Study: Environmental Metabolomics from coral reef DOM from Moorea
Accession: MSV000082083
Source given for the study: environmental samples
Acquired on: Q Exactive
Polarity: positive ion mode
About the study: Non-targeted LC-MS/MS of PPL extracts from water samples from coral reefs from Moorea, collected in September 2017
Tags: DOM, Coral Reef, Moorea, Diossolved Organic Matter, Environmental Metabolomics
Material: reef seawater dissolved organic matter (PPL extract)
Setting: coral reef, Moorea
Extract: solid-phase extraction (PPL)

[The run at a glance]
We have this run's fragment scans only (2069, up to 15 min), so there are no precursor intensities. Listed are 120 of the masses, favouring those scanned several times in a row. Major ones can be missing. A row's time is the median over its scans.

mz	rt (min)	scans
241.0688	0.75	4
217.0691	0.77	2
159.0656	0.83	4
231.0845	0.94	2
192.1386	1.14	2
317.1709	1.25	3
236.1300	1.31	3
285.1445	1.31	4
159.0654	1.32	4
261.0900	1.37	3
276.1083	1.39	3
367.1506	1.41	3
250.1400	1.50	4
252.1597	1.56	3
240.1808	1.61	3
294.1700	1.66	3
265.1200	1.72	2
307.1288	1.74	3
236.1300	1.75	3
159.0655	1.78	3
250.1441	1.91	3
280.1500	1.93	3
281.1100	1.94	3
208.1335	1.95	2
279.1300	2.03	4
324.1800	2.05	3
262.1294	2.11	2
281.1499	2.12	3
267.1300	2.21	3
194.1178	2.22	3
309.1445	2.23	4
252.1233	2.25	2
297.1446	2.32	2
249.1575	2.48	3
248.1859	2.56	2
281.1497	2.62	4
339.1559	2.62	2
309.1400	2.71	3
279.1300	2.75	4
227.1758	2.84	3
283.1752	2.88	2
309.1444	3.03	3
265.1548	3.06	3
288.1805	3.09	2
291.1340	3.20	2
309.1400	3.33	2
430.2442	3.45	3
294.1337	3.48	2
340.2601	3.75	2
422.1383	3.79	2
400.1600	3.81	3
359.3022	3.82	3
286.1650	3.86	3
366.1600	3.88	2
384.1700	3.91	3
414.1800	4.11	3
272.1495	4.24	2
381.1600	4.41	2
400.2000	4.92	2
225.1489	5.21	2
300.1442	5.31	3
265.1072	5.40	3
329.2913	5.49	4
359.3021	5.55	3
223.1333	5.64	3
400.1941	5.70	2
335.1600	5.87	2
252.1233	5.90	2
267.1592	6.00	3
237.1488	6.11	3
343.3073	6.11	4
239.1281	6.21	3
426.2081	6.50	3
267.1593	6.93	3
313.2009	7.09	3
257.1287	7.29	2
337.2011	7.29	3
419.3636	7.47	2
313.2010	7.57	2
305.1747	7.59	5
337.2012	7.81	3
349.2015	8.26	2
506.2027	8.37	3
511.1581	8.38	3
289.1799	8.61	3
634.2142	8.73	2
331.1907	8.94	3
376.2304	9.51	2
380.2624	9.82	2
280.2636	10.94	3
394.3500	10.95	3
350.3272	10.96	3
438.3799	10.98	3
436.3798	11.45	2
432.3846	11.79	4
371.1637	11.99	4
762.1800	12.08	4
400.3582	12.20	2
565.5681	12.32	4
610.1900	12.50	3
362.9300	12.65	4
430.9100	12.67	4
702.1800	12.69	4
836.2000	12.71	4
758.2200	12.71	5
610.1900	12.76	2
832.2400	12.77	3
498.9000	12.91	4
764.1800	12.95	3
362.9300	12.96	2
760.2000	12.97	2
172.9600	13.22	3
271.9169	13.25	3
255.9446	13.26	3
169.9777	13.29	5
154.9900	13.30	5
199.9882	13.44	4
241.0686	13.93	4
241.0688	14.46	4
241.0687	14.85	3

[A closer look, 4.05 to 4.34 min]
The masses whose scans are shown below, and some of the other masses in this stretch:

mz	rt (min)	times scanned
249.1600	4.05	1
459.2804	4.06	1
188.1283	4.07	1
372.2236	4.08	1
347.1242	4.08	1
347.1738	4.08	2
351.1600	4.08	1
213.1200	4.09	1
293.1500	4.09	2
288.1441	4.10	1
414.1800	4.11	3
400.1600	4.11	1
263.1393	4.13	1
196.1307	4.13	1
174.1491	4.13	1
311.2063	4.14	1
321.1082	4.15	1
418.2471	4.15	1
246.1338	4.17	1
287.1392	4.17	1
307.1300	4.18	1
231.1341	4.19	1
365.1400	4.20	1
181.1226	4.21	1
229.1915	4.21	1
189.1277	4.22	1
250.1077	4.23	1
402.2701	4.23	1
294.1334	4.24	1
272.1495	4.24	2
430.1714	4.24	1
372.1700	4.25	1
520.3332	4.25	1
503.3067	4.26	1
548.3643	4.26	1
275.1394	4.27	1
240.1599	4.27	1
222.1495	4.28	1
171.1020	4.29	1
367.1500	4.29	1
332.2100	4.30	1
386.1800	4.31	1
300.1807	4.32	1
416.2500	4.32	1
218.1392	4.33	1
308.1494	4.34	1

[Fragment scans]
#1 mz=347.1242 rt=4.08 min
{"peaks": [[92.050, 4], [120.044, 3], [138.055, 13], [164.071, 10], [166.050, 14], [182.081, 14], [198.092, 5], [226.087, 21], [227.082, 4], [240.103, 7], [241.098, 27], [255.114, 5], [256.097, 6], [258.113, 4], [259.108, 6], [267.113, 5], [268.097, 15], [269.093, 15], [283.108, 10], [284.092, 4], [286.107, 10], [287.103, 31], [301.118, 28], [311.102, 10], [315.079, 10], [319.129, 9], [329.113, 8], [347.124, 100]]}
C17H19N2O6+; most likely C17H18N2O6 as [M+H]+. No structure assigned.
Annotated peaks:
- 92.050 = C6H6N+
- 120.044 = C7H6NO+
- 138.055 = C7H8NO2+
- 164.071 = C9H10NO2+
- 166.050 = C8H8NO3+
- 182.081 = C9H12NO3+
- 198.092 = C13H12NO+
- 226.087 = C14H12NO2+
- 227.082 = C13H11N2O2+
- 240.103 = C15H14NO2+
- 241.098 = C14H13N2O2+
- 255.114 = C15H15N2O2+ (loss of C2H4O4)
- 256.097 = C15H14NO3+ (loss of C2H5NO3)
- 258.113 = C15H16NO3+ (loss of C2H3NO3)
- 259.108 = C14H15N2O3+ (loss of C3H4O3)
- 267.113 = C16H15N2O2+ (loss of CH4O4)
- 268.097 = C16H14NO3+ (loss of CH5NO3)
- 269.093 = C15H13N2O3+ (loss of C2H6O3)
- 283.108 = C16H15N2O3+ (loss of CH2O2 + H2O)
- 284.092 = C16H14NO4+ (loss of CH5NO2)
- 286.107 = C16H16NO4+ (loss of CH3NO2)
- 287.103 = C15H15N2O4+ (loss of C2H4O2)
- 301.118 = C16H17N2O4+ (loss of CH2O2)
- 311.102 = C17H15N2O4+ (loss of 2 H2O)
- 319.129 = C16H19N2O5+ (loss of CO)
- 329.113 = C17H17N2O5+ (loss of H2O)
- 347.124 = precursor

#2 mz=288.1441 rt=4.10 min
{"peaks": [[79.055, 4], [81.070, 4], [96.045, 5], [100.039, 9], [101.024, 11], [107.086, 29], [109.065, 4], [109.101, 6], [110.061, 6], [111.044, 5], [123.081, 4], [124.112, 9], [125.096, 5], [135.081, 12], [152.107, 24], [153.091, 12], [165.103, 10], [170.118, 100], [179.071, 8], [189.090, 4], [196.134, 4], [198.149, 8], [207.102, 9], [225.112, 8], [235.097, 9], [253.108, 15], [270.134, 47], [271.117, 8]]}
Ion formula C13H22NO6+; adduct and structure open.
Annotated peaks:
- 81.070 = C6H9+
- 96.045 = C5H6NO+
- 100.039 = C4H6NO2+
- 101.024 = C4H5O3+
- 107.086 = C8H11+
- 109.065 = C7H9O+
- 109.101 = C8H13+
- 110.061 = C6H8NO+
- 111.044 = C6H7O2+
- 123.081 = C8H11O+
- 124.112 = C8H14N+
- 125.096 = C8H13O+
- 135.081 = C9H11O+
- 152.107 = C9H14NO+
- 153.091 = C9H13O2+
- 170.118 = C9H16NO2+
- 179.071 = C10H11O3+
- 196.134 = C11H18NO2+ (loss of C2H4O4)
- 198.149 = C11H20NO2+ (loss of C2H2O4)
- 207.102 = C12H15O3+
- 225.112 = C12H17O4+ (loss of CH5NO2)
- 235.097 = C13H15O4+ (loss of 2 H2O + NH3)
- 253.108 = C13H17O5+ (loss of H2O + NH3)
- 270.134 = C13H20NO5+ (loss of H2O)
- 271.117 = C13H19O6+ (loss of NH3)

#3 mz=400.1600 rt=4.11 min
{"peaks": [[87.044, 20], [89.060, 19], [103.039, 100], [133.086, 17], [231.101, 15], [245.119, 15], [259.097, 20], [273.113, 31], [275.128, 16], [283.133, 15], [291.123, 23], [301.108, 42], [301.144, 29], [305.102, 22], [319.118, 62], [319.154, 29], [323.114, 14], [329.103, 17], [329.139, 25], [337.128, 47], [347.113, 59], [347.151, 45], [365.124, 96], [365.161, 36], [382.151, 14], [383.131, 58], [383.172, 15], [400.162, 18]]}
C18H26NO9+; most likely C18H22O9 as [M+NH4]+. No structure assigned.
Annotated peaks:
- 87.044 = C4H7O2+
- 89.060 = C4H9O2+
- 103.039 = C4H7O3+
- 133.086 = C6H13O3+
- 231.101 = C14H15O3+
- 259.097 = C15H15O4+
- 273.113 = C16H17O4+
- 275.128 = C16H19O4+
- 291.123 = C16H19O5+
- 301.108 = C17H17O5+
- 305.102 = C16H17O6+
- 319.118 = C17H19O6+
- 323.114 = C16H19O7+ (loss of C2H7NO2)
- 329.103 = C18H17O6+
- 337.128 = C17H21O7+ (loss of CH5NO2)
- 347.113 = C18H19O7+ (loss of 2 H2O + NH3)
- 365.124 = C18H21O8+ (loss of H2O + NH3)
- 382.151 = C18H24NO8+ (loss of H2O)
- 400.162 = precursor

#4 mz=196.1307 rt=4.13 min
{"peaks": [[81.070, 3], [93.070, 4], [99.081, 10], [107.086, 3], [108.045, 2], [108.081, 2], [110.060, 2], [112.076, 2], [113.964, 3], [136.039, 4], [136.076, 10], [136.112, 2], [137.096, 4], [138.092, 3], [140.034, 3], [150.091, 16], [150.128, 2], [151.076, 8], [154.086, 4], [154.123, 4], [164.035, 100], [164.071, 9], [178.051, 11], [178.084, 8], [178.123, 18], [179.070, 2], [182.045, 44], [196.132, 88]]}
Ion formula C9H19NNaO2+; adduct and structure open. Another ion of the same compound would help confirm this.

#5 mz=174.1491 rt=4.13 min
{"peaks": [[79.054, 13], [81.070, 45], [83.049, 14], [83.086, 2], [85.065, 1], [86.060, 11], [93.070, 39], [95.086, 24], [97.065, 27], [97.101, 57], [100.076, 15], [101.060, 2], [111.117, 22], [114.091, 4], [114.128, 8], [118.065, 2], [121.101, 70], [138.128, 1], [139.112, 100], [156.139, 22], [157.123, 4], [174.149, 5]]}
Ion formula C9H20NO2+; adduct and structure open.
Annotated peaks:
- 79.054 = C6H7+
- 81.070 = C6H9+
- 83.049 = C5H7O+
- 86.060 = C4H8NO+ (loss of C5H12O)
- 93.070 = C7H9+
- 95.086 = C7H11+
- 97.065 = C6H9O+
- 97.101 = C7H13+ (loss of C2H7NO2)
- 100.076 = C5H10NO+ (loss of C4H10O)
- 111.117 = C8H15+ (loss of CH5NO2)
- 114.091 = C6H12NO+ (loss of C3H8O)
- 114.128 = C7H16N+ (loss of C2H4O2)
- 121.101 = C9H13+ (loss of 2 H2O + NH3)
- 139.112 = C9H15O+ (loss of H2O + NH3)
- 156.139 = C9H18NO+ (loss of H2O)
- 157.123 = C9H17O2+ (loss of NH3)
- 174.149 = precursor

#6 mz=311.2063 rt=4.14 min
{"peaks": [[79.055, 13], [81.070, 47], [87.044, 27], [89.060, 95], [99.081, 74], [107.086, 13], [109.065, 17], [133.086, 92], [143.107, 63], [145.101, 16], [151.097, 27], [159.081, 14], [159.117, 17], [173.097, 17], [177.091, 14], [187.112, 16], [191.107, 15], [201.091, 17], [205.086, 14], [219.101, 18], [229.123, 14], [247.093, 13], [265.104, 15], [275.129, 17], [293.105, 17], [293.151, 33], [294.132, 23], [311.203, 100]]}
Low-mass fragments fit 151.097 C6H15O4+, 133.086 C6H13O3+, 109.065 C7H9O+, 107.086 C8H11+, 99.081 C6H11O+, 89.060 C4H9O2+, 87.044 C4H7O2+, 81.070 C6H9+, 79.055 C6H7+. Often a marker: 133.086 (polyethylene glycol unit), 89.060 (polyethylene glycol unit); isomers are possible. Formula candidates: C14H31O7+ 0.11.

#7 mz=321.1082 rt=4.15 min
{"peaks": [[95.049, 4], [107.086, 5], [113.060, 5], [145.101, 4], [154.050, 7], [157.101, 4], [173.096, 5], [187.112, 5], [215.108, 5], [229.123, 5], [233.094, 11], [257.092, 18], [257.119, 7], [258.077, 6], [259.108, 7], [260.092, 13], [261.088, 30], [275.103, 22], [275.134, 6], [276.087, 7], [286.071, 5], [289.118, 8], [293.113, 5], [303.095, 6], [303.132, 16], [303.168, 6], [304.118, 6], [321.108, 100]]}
Ion formula C15H17N2O6+; adduct and structure open.
Annotated peaks:
- 95.049 = C6H7O+
- 107.086 = C8H11+
- 113.060 = C6H9O2+
- 145.101 = C11H13+
- 154.050 = C7H8NO3+
- 157.101 = C12H13+
- 173.096 = C12H13O+
- 187.112 = C13H15O+
- 215.108 = C14H15O2+
- 257.092 = C14H13N2O3+ (loss of CH2O2 + H2O)
- 258.077 = C14H12NO4+ (loss of CH5NO2)
- 259.108 = C14H15N2O3+ (loss of CH2O3)
- 260.092 = C14H14NO4+ (loss of CH3NO2)
- 261.088 = C13H13N2O4+ (loss of C2H4O2)
- 275.103 = C14H15N2O4+ (loss of CH2O2)
- 276.087 = C14H14NO5+ (loss of CH3NO)
- 286.071 = C15H12NO5+ (loss of H2O + NH3)
- 293.113 = C14H17N2O5+ (loss of CO)
- 321.108 = precursor

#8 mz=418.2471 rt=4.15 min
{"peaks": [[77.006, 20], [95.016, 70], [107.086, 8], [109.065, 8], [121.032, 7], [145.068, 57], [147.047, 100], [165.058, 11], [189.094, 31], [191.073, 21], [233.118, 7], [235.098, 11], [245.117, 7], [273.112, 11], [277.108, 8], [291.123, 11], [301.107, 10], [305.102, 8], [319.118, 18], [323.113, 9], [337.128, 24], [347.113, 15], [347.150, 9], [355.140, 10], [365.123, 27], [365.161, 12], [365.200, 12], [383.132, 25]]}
Low-mass fragments fit 107.086 C8H11+.

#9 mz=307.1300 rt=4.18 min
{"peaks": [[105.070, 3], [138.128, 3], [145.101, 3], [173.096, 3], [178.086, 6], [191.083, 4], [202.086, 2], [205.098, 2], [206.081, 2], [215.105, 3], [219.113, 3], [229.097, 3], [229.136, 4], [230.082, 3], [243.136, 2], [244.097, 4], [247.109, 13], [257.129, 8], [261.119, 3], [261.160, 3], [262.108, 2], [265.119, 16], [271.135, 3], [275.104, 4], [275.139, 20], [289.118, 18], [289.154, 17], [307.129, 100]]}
Tentative composition C15H19N2O5+.
Annotated peaks:
- 105.070 = C8H9+
- 138.128 = C9H16N+
- 145.101 = C11H13+
- 173.096 = C12H13O+
- 178.086 = C10H12NO2+
- 205.098 = C11H13N2O2+
- 206.081 = C11H12NO3+
- 219.113 = C12H15N2O2+ (loss of C3H4O3)
- 229.097 = C13H13N2O2+ (loss of C2H6O3)
- 230.082 = C13H12NO3+ (loss of C2H7NO2)
- 244.097 = C14H14NO3+ (loss of CH5NO2)
- 262.108 = C14H16NO4+ (loss of CH3NO)
- 265.119 = C13H17N2O4+ (loss of C2H2O)
- 275.104 = C14H15N2O4+ (loss of CH4O)
- 289.118 = C15H17N2O4+ (loss of H2O)
- 307.129 = precursor

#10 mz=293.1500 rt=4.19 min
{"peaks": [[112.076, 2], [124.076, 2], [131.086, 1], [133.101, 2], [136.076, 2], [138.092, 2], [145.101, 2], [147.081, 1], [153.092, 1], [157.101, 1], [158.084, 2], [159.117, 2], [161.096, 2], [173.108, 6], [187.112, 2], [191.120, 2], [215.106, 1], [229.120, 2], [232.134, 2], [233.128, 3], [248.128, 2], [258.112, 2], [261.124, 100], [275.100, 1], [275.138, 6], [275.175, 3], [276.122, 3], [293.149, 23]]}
Ion formula C15H21N2O4+; adduct and structure open.
Annotated peaks:
- 173.108 = C11H13N2+
- 261.124 = C14H17N2O3+ (loss of CH4O)
- 293.149 = precursor

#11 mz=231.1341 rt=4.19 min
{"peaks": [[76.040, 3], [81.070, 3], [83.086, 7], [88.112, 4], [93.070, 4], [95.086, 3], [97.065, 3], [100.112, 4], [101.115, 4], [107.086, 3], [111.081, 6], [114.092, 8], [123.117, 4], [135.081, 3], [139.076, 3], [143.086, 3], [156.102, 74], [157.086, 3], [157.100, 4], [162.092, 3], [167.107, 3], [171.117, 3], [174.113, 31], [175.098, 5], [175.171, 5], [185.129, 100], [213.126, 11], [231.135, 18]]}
C10H19N2O4+; most likely C10H18N2O4 as [M+H]+. No structure assigned.
Annotated peaks:
- 83.086 = C6H11+
- 100.112 = C6H14N+
- 111.081 = C7H11O+
- 114.092 = C6H12NO+
- 156.102 = C8H14NO2+ (loss of C2H5NO2)
- 174.113 = C8H16NO3+ (loss of C2H3NO)
- 175.098 = C8H15O4+ (loss of C2H4N2)
- 185.129 = C9H17N2O2+ (loss of CH2O2)
- 231.135 = precursor

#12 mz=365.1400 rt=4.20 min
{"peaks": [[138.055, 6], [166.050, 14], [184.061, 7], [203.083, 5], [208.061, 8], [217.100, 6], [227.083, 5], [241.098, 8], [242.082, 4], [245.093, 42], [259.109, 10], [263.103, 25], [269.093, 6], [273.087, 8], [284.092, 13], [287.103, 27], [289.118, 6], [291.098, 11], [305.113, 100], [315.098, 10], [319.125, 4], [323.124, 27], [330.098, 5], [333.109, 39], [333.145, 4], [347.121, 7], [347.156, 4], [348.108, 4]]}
Likely metal adduct ion.

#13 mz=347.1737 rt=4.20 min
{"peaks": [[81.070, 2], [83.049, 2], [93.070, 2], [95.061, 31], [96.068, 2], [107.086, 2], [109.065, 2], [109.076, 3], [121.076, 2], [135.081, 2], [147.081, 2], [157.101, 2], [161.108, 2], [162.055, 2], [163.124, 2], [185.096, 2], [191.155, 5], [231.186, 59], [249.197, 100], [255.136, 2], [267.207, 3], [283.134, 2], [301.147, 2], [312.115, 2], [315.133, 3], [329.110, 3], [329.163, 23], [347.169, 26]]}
Neutral losses: H2O to 329.163, H3PO4 to 249.197. Low-mass fragments fit 95.061 C5H7N2+. Formula candidates: C16H28ClN2O4+ 0.15.

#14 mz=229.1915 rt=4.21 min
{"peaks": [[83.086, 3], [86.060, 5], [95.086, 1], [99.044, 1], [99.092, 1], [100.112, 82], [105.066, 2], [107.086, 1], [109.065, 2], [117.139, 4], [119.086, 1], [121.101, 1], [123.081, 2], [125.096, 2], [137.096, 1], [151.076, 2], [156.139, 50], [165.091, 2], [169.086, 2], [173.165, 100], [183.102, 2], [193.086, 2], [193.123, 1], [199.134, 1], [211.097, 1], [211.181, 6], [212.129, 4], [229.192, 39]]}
Ion formula C12H25N2O2+; adduct and structure open.
Annotated peaks:
- 86.060 = C4H8NO+
- 100.112 = C6H14N+
- 117.139 = C6H17N2+
- 156.139 = C9H18NO+ (loss of C3H7NO)
- 173.165 = C9H21N2O+ (loss of C3H4O)
- 211.181 = C12H23N2O+ (loss of H2O)
- 229.192 = precursor

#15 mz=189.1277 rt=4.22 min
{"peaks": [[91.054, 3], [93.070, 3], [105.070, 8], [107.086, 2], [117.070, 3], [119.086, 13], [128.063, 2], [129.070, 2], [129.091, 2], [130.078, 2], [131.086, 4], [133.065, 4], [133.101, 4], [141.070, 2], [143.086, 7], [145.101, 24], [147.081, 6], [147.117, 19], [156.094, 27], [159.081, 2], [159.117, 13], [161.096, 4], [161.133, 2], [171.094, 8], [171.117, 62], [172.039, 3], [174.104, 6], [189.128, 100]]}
Ion formula C13H17O+; adduct and structure open.
Annotated peaks:
- 91.054 = C7H7+ (loss of C6H10O)
- 93.070 = C7H9+ (loss of C6H8O)
- 105.070 = C8H9+ (loss of C5H8O)
- 117.070 = C9H9+ (loss of C4H8O)
- 119.086 = C9H11+ (loss of C4H6O)
- 131.086 = C10H11+ (loss of C3H6O)
- 133.065 = C9H9O+ (loss of C4H8)
- 133.101 = C10H13+ (loss of C3H4O)
- 143.086 = C11H11+ (loss of C2H6O)
- 145.101 = C11H13+ (loss of C2H4O)
- 147.081 = C10H11O+ (loss of C3H6)
- 147.117 = C11H15+ (loss of C2H2O)
- 156.094 = C12H12+•
- 159.117 = C12H15+ (loss of CH2O)
- 161.096 = C11H13O+ (loss of C2H4)
- 171.117 = C13H15+ (loss of H2O)
- 174.104 = C12H14O+•
- 189.128 = precursor

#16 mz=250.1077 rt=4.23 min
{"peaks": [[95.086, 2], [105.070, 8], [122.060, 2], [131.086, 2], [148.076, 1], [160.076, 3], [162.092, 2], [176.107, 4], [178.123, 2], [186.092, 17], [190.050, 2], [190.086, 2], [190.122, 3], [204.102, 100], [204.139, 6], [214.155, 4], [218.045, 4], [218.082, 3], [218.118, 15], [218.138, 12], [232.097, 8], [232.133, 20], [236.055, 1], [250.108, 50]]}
Ion formula C13H16NO4+; adduct and structure open.
Annotated peaks:
- 105.070 = C8H9+
- 186.092 = C12H12NO+ (loss of CH2O2 + H2O)
- 204.102 = C12H14NO2+ (loss of CH2O2)
- 232.097 = C13H14NO3+ (loss of H2O)
- 250.108 = precursor

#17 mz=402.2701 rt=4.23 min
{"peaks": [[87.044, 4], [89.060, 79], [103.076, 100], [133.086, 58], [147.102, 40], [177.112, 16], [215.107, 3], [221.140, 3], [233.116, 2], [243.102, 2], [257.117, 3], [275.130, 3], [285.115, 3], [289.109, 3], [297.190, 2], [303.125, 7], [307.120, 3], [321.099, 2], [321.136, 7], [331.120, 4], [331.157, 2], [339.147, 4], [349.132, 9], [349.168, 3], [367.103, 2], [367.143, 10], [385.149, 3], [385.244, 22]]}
Tentatively COCCOCCOCCOCCOCCOCCOCCOCCO or a related isomer (C17H36O9, [M+NH4]+).
Structure candidates for C17H36O9 [M+NH4]+, most likely first:
- COCCOCCOCCOCCOCCOCCOCCOCCO: 0.35
- other: 0.65
Annotated peaks:
- 87.044 = C4H7O2+
- 89.060 = C4H9O2+
- 103.076 = C5H11O2+
- 133.086 = C6H13O3+
- 147.102 = C7H15O3+
- 177.112 = C8H17O4+
- 385.244 = C17H37O9+ (loss of NH3)

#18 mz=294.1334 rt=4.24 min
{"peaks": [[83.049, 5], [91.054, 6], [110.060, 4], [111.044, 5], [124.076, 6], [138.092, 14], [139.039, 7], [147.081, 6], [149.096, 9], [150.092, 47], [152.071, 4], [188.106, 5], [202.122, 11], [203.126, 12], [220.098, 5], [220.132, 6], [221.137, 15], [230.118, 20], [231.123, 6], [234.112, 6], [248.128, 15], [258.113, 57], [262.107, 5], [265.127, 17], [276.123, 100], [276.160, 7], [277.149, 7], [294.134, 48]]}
C15H20NO5+; most likely C15H19NO5 as [M+H]+. No structure assigned.
Annotated peaks:
- 83.049 = C5H7O+
- 91.054 = C7H7+
- 110.060 = C6H8NO+
- 111.044 = C6H7O2+
- 124.076 = C7H10NO+
- 138.092 = C8H12NO+
- 139.039 = C7H7O3+
- 147.081 = C10H11O+
- 149.096 = C10H13O+
- 150.092 = C9H12NO+
- 152.071 = C8H10NO2+
- 202.122 = C13H16NO+ (loss of C2H4O4)
- 220.098 = C12H14NO3+ (loss of C3H6O2)
- 230.118 = C14H16NO2+ (loss of CH2O2 + H2O)
- 248.128 = C14H18NO3+ (loss of CH2O2)
- 258.113 = C15H16NO3+ (loss of 2 H2O)
- 262.107 = C14H16NO4+ (loss of CH4O)
- 276.123 = C15H18NO4+ (loss of H2O)
- 294.134 = precursor

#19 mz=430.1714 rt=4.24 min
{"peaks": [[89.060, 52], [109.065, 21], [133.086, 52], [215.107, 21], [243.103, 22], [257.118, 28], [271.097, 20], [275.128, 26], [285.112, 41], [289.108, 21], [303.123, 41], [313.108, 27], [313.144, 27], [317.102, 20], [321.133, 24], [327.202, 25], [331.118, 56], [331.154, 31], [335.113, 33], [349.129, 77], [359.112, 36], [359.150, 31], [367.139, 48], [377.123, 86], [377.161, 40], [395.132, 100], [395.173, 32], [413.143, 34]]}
C19H28NO10+; most likely C19H24O10 as [M+NH4]+. No structure assigned.
Annotated peaks:
- 89.060 = C4H9O2+
- 109.065 = C7H9O+
- 133.086 = C6H13O3+
- 215.107 = C14H15O2+
- 257.118 = C16H17O3+
- 271.097 = C16H15O4+
- 275.128 = C16H19O4+
- 285.112 = C17H17O4+
- 289.108 = C16H17O5+
- 303.123 = C17H19O5+
- 313.108 = C18H17O5+
- 317.102 = C17H17O6+
- 321.133 = C17H21O6+
- 331.118 = C18H19O6+
- 335.113 = C17H19O7+
- 349.129 = C18H21O7+
- 367.139 = C18H23O8+ (loss of CH5NO2)
- 377.123 = C19H21O8+ (loss of 2 H2O + NH3)

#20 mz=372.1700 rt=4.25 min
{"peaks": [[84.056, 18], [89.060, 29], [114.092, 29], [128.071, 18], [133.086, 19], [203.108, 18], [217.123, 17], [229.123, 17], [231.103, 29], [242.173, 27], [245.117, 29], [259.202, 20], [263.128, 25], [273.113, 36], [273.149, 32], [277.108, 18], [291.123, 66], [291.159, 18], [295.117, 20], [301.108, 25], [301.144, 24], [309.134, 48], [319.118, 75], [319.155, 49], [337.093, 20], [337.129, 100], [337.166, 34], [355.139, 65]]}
Likely calcium adduct ion: CaC16H30NO6+. This scan alone may not settle the call.

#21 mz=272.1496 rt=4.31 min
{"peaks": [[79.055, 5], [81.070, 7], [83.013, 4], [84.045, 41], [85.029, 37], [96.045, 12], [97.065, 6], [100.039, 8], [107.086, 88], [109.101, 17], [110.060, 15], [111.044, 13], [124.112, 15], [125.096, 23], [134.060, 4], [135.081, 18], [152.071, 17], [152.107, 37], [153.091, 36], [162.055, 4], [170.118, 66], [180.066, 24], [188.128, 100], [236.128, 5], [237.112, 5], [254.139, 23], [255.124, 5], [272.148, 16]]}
Ion formula C13H22NO5+; adduct and structure open.
Annotated peaks:
- 79.055 = C6H7+
- 81.070 = C6H9+
- 83.013 = C4H3O2+
- 84.045 = C4H6NO+
- 85.029 = C4H5O2+
- 96.045 = C5H6NO+
- 97.065 = C6H9O+
- 100.039 = C4H6NO2+
- 107.086 = C8H11+
- 109.101 = C8H13+
- 110.060 = C6H8NO+
- 111.044 = C6H7O2+
- 124.112 = C8H14N+
- 125.096 = C8H13O+
- 134.060 = C8H8NO+
- 135.081 = C9H11O+
- 152.071 = C8H10NO2+
- 152.107 = C9H14NO+
- 153.091 = C9H13O2+
- 170.118 = C9H16NO2+
- 188.128 = C9H18NO3+ (loss of C4H4O2)
- 236.128 = C13H18NO3+ (loss of 2 H2O)
- 237.112 = C13H17O4+ (loss of H2O + NH3)
- 254.139 = C13H20NO4+ (loss of H2O)
- 255.124 = C13H19O5+ (loss of NH3)
- 272.148 = precursor

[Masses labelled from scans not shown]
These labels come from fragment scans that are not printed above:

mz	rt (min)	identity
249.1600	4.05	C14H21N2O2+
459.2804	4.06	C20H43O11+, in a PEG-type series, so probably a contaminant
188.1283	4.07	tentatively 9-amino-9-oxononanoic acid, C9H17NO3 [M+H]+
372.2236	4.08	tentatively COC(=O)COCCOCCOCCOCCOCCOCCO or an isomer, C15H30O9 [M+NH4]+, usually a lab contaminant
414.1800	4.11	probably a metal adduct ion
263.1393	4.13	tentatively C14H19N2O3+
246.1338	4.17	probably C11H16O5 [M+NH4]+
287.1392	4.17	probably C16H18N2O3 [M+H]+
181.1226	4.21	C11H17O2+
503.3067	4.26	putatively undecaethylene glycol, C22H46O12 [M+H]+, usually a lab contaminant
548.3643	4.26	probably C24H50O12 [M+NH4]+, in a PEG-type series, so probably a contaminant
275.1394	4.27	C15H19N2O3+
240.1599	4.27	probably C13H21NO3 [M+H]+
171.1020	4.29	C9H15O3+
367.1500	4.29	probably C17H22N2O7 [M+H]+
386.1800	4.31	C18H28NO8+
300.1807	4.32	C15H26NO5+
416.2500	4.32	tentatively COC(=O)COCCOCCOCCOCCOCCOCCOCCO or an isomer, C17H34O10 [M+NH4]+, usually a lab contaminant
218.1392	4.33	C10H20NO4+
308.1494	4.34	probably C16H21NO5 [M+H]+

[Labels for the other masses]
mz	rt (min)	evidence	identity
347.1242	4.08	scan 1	probably C17H18N2O6 [M+H]+
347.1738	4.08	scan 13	no label
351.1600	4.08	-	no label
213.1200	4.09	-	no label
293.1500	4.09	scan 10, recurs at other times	C15H21N2O4+ (perhaps background, or a peak's tail)
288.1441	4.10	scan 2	C13H22NO6+
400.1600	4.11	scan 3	probably C18H22O9 [M+NH4]+
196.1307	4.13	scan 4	probably C9H19NNaO2+
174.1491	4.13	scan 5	C9H20NO2+
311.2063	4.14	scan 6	no label
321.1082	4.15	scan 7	C15H17N2O6+
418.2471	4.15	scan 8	no label
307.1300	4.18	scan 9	tentatively C15H19N2O5+
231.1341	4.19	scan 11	probably C10H18N2O4 [M+H]+
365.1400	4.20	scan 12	probably a metal adduct ion
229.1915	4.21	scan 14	C12H25N2O2+
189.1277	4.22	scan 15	C13H17O+
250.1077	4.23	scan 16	C13H16NO4+
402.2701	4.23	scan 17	tentatively COCCOCCOCCOCCOCCOCCOCCOCCO or an isomer, C17H36O9 [M+NH4]+, usually a lab contaminant
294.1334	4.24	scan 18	probably C15H19NO5 [M+H]+
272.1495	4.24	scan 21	C13H22NO5+
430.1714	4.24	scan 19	probably C19H24O10 [M+NH4]+
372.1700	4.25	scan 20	probably a calcium adduct ion
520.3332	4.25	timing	probably [M+NH4]+ of the molecule that gives 503.3067 (putatively undecaethylene glycol), usually a lab contaminant
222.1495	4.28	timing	probably [M+H-H2O]+ of the molecule that gives 240.1599 (C13H21NO3)
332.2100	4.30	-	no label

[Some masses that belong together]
- At 4.26 min, 2 masses probably come from one molecule, putatively undecaethylene glycol (C22H46O12), usually a lab contaminant: 503.3067 [M+H]+ and 520.3332 [M+NH4]+.
- At 4.27 min, 2 masses probably come from one molecule, C13H21NO3: 240.1599 [M+H]+ and 222.1495 [M+H-H2O]+.